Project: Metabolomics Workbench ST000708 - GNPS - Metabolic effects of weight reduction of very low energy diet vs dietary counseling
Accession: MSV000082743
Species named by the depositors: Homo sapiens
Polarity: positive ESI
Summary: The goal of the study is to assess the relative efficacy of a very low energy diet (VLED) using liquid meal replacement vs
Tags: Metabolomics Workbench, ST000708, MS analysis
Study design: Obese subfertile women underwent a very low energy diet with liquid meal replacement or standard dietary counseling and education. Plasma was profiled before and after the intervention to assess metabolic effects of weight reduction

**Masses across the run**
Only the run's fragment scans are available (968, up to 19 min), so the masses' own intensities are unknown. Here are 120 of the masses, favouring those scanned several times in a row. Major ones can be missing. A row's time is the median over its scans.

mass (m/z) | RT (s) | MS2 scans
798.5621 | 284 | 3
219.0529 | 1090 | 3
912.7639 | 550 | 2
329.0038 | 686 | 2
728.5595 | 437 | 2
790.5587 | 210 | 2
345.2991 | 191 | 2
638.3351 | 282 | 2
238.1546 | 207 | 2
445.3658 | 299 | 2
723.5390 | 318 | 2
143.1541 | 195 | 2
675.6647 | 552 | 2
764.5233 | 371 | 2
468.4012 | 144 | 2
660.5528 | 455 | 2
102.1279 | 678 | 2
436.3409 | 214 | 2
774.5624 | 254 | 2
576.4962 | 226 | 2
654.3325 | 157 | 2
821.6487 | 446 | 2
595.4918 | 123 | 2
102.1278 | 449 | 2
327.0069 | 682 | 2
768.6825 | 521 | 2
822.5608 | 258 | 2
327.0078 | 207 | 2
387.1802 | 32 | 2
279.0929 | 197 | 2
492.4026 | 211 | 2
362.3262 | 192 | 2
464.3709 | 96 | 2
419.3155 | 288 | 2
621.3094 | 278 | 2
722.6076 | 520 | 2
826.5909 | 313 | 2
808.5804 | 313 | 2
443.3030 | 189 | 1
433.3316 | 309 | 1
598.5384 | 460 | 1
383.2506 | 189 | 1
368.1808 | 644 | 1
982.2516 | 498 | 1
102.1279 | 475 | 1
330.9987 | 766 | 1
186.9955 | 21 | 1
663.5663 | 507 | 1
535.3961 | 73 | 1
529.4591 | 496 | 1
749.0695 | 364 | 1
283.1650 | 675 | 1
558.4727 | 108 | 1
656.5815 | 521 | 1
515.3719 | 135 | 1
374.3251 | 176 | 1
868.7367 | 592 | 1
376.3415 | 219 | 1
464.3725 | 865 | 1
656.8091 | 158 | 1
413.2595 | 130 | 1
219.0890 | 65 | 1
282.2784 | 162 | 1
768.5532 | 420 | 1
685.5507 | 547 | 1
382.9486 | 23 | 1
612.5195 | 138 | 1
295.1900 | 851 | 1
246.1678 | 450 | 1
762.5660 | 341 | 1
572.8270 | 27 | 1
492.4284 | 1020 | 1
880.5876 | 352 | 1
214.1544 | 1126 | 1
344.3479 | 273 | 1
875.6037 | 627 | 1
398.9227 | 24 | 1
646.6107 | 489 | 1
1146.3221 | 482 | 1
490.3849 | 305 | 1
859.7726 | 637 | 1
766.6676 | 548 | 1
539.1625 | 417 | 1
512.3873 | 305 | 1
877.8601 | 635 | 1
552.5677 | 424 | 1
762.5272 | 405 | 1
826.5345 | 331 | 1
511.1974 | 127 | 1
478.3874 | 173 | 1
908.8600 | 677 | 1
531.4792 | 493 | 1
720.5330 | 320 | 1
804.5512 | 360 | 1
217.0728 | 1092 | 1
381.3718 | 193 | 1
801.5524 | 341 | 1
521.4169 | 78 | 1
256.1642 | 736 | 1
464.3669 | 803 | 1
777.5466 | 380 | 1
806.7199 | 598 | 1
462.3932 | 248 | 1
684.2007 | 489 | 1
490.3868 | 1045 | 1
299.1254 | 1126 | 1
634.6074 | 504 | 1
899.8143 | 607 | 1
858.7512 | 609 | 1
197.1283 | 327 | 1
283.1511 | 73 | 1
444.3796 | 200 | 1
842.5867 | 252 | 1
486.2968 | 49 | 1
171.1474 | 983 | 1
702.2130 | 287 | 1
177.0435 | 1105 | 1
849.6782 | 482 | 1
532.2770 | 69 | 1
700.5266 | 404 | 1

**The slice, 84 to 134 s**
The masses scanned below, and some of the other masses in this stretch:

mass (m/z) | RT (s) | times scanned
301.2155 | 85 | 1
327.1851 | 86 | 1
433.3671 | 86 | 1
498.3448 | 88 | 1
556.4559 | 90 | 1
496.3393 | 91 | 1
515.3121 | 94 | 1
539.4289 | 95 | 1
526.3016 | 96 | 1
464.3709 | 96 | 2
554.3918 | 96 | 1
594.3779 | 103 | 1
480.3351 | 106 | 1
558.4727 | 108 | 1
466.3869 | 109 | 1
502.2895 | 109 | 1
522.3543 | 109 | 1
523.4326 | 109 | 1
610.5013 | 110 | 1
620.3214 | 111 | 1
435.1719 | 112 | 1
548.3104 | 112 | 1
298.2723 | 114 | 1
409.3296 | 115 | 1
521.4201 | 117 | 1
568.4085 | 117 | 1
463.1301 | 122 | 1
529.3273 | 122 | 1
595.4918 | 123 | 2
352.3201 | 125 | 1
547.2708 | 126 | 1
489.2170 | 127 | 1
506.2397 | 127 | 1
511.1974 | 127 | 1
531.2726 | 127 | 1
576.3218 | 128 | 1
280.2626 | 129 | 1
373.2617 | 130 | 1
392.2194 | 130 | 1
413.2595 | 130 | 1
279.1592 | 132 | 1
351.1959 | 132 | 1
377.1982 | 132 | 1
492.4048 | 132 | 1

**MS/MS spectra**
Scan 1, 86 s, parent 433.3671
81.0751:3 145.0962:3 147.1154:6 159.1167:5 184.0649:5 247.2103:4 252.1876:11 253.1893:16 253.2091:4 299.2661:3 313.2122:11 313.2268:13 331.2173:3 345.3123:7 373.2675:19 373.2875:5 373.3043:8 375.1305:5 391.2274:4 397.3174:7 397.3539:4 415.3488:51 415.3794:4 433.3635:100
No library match. Formula: undetermined. Small ions: 159.1167 C12H15+, 145.0962 C6H13N2O2+.

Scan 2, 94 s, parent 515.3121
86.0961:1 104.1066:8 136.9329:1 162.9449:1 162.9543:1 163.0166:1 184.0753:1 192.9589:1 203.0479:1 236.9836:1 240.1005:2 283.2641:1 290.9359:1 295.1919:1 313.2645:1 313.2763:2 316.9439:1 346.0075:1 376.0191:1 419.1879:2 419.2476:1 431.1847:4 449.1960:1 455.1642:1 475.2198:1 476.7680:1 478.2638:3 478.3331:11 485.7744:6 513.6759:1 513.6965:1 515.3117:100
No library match. Formula: undetermined. Small ions: 104.1066 C5H14NO+, 86.0961 C5H12N+. Often a marker: 104.1066 (choline); isomers are possible.

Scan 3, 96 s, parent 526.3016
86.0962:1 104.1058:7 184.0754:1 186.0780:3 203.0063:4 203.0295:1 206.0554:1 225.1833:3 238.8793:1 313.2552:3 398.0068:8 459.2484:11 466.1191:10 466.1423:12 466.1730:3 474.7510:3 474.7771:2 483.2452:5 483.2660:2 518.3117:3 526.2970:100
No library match. Formula: undetermined. Small ions: 104.1058 C5H14NO+, 86.0962 C5H12N+. Often a marker: 104.1058 (choline); isomers are possible.

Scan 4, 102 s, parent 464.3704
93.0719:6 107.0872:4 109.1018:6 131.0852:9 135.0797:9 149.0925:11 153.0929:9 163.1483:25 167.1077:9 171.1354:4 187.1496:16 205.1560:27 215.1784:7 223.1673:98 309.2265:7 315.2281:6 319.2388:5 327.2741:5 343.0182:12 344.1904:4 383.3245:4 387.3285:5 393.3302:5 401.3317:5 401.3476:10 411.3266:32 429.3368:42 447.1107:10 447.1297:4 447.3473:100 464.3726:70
Ion formula probably C28H50NO4+. A better scan would help confirm this.
Peaks: 109.1018 C8H13+ | 131.0852 C10H11+ | 135.0797 C9H11O+ | 163.1483 C12H19+ | 215.1784 C16H23+ | 411.3266 C28H43O2+ (2 H2O + NH3 lost) | 429.3368 C28H45O3+ (H2O + NH3 lost) | 447.3473 C28H47O4+ (NH3 lost) | 464.3726 precursor

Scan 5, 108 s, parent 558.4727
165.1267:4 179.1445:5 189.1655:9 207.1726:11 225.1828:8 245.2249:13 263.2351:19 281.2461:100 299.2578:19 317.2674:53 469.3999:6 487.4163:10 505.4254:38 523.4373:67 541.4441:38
Ion formula probably C32H64NO6+.
Peaks: 165.1267 C11H17O+ | 245.2249 C18H29+ | 263.2351 C18H31O+ | 281.2461 C18H33O2+ | 299.2578 C18H35O3+ | 317.2674 C18H37O4+ | 487.4163 C32H55O3+ | 505.4254 C32H57O4+ (2 H2O + NH3 lost) | 523.4373 C32H59O5+ (H2O + NH3 lost) | 541.4441 C32H61O6+ (NH3 lost)

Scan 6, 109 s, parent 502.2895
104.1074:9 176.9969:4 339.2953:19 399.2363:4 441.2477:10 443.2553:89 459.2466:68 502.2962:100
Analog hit: LPE 18:0 | [M+Na]+ | delta -2.0157 | -H2. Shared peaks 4, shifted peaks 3. That gives C23H46NO7P ([M+Na]+). Likely change: two fewer hydrogens (one more ring or double bond). The scaffold is a hypothesis.
Peaks: 104.1074 C5H14NO+ | 443.2553 C23H40O6P+ | 459.2466 C21H41NaO7P+ (C2H5N lost)

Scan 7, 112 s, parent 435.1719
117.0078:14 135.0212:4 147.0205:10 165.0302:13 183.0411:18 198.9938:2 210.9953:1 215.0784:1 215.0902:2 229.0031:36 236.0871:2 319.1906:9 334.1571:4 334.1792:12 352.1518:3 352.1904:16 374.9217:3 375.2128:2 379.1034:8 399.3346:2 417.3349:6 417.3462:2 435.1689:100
Ion C19H33O7P2+, likely [M+H]+ of C19H32O7P2; structure open.

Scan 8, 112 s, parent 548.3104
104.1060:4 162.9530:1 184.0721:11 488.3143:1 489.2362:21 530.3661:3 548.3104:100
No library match. Formula: undetermined. Precursor loses C3H9N to 489.2362. Small ions: 104.1060 C5H14NO+. Often a marker: 104.1060 (choline); isomers are possible.

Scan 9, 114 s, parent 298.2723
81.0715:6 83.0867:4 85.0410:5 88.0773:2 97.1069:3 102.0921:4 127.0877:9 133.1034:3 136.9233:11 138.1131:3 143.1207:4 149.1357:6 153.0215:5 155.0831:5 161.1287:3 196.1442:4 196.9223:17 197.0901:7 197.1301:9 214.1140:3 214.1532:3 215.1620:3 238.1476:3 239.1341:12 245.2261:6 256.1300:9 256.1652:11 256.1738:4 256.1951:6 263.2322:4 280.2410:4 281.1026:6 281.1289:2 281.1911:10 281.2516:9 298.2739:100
Ion formula probably C18H36NO2+. A better scan would help confirm this.

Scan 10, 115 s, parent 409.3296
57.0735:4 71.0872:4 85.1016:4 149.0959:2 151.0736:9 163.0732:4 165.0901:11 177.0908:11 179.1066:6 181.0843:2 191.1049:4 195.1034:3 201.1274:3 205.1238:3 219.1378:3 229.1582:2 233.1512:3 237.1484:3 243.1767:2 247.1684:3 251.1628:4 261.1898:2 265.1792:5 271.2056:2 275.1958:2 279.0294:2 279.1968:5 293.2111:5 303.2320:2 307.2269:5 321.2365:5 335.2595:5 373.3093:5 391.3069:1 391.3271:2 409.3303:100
Ion formula probably C25H45O4+. A better scan would help confirm this.

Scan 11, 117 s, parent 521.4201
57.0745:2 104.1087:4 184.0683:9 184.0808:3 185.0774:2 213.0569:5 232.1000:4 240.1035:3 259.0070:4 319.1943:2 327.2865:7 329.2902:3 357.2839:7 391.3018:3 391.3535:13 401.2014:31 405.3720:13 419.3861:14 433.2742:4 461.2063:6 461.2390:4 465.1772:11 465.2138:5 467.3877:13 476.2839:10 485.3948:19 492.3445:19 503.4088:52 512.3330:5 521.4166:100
Ion formula probably C32H57O5+.

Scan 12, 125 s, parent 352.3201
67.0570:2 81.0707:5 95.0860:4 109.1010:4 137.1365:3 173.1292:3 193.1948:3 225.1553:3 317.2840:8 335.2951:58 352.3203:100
The ion is C22H42NO2+.
Peaks: 81.0707 C6H9+ | 95.0860 C7H11+ | 109.1010 C8H13+ | 193.1948 C14H25+ (C8H17NO2 lost) | 317.2840 C22H37O+ (H2O + NH3 lost) | 335.2951 C22H39O2+ (NH3 lost) | 352.3203 precursor

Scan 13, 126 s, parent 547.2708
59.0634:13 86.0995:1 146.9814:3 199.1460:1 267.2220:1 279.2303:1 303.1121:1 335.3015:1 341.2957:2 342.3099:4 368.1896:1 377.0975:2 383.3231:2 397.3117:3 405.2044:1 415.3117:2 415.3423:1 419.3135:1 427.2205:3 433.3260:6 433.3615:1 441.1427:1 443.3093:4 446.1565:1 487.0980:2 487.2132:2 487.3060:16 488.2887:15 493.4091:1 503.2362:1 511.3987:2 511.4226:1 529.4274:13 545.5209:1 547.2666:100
Ion formula probably C25H45N2O7P2+. This ion alone may not settle the call.

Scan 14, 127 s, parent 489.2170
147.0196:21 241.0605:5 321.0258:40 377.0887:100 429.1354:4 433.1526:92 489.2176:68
Ion formula probably C23H39O7P2+. This ion alone may not settle the call.
Peaks: 147.0196 C5H8O3P+ | 241.0605 C11H14O4P+ | 377.0887 C15H23O7P2+ (C8H16 lost) | 433.1526 C19H31O7P2+ (C4H8 lost) | 489.2176 precursor

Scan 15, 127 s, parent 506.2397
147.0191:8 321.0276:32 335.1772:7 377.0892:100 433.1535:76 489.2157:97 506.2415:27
Ion C23H42NO7P2+, likely [M+NH4]+ of C23H38O7P2; structure open.
Peaks: 321.0276 C11H15O7P2+ (C12H27N lost) | 335.1772 C19H28O3P+ | 377.0892 C15H23O7P2+ (C8H19N lost) | 433.1535 C19H31O7P2+ (C4H11N lost) | 489.2157 C23H39O7P2+ (NH3 lost) | 506.2415 precursor
Candidates for C23H38O7P2 [M+NH4]+, with the chance of each: CC(C)(C)c1cc(C(C)(C)C)c(OP2OCC3(CO2)COP(=O)(O)OC3)c(C(C)(C)C)c1 (in silico), p=0.18 | none of these, p=0.82

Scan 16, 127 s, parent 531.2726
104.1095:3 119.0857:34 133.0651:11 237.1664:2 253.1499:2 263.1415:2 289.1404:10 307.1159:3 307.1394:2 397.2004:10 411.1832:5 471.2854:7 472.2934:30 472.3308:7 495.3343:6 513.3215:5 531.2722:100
Ion formula probably C33H39O6+. This ion alone may not settle the call.

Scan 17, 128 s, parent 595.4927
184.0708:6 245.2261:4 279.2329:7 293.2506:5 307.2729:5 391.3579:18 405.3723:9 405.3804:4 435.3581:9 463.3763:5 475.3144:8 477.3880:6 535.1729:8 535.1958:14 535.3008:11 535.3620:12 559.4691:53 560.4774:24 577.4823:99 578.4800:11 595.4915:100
Ion C36H67O6+, likely [M+H]+ of C36H66O6; structure open.
Peaks: 245.2261 C18H29+ | 279.2329 C18H31O2+ | 391.3579 C26H47O2+ | 405.3723 C27H49O2+ (C9H18O4 lost) | 463.3763 C29H51O4+ (C7H16O2 lost) | 559.4691 C36H63O4+ (2 H2O lost) | 560.4774 C36H64O4+• | 577.4823 C36H65O5+ (H2O lost) | 595.4915 precursor
Candidates for C36H66O6 [M+H]+, with the chance of each: CCCCCCC(O)CC=CCCCCCCC(C(=O)O)C(=CCC(O)CCCCCC)CCCCCCCC(=O)O, p=0.17 | CCCCCCC(O)CC=CCCCCCCC(C(=O)O)C(=CCCCCCCCCO)CCCCCCCC(=O)O, p=0.08 | CCCCCCC1C=CC(CCCCCCCC(=O)O)C(C(O)C(O)CCCCCCCC(=O)O)C1CCCCCC (in silico), p=0.03 | none of these, p=0.72

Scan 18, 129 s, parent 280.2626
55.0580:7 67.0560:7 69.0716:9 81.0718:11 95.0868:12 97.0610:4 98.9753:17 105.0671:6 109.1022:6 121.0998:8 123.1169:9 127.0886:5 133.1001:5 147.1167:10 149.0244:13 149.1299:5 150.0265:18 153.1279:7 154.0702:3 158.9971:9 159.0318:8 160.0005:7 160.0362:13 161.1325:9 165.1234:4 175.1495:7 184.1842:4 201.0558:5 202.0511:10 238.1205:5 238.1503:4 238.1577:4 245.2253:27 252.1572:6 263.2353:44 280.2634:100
The ion is C18H34NO+.

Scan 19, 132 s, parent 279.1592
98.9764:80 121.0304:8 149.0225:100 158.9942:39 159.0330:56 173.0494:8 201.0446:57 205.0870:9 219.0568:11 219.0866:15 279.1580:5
Likely calcium adduct ion: CaC10H27N2O4+.

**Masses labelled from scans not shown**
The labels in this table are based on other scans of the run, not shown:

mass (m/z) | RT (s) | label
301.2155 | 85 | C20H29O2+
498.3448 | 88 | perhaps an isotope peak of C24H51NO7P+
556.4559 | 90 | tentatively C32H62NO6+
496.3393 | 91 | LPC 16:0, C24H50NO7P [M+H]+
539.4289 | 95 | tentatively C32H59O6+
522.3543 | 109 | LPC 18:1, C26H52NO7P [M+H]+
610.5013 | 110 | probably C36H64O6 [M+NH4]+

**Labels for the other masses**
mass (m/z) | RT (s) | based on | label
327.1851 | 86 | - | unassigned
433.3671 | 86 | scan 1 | unassigned
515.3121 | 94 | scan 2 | unassigned
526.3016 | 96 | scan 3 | unassigned
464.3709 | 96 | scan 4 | tentatively C28H50NO4+
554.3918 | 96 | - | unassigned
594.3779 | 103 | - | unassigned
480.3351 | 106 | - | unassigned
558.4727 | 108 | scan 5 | tentatively C32H64NO6+
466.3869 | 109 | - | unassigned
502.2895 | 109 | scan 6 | probably C23H46NO7P [M+Na]+
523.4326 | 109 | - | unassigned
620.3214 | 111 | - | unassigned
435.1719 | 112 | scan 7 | probably C19H32O7P2 [M+H]+
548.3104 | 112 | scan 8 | unassigned
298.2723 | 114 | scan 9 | tentatively C18H36NO2+
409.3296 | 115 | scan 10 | tentatively C25H45O4+
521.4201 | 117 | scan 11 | tentatively C32H57O5+
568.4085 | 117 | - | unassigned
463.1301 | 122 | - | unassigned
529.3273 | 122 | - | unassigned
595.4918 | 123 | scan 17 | probably C36H66O6 [M+H]+
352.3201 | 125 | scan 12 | C22H42NO2+
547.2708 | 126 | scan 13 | tentatively C25H45N2O7P2+
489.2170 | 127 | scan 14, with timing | probably [M+H]+ of the molecule that gives 506.2397 (C23H38O7P2)
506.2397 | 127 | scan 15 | probably C23H38O7P2 [M+NH4]+
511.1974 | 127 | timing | probably [M+Na]+ of the molecule that gives 506.2397 (C23H38O7P2)
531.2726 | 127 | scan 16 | tentatively C33H39O6+
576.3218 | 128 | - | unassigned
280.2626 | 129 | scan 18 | probably C18H34NO+
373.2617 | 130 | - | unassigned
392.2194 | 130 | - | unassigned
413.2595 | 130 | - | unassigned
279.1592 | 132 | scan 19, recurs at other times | probably a calcium adduct ion (perhaps background, or a peak's tail)
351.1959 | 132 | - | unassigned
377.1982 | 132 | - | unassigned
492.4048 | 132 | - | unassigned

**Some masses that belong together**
- At 127 s, 3 masses probably come from one molecule, C23H38O7P2: 506.2397 [M+NH4]+, 489.2170 [M+H]+ and 511.1974 [M+Na]+.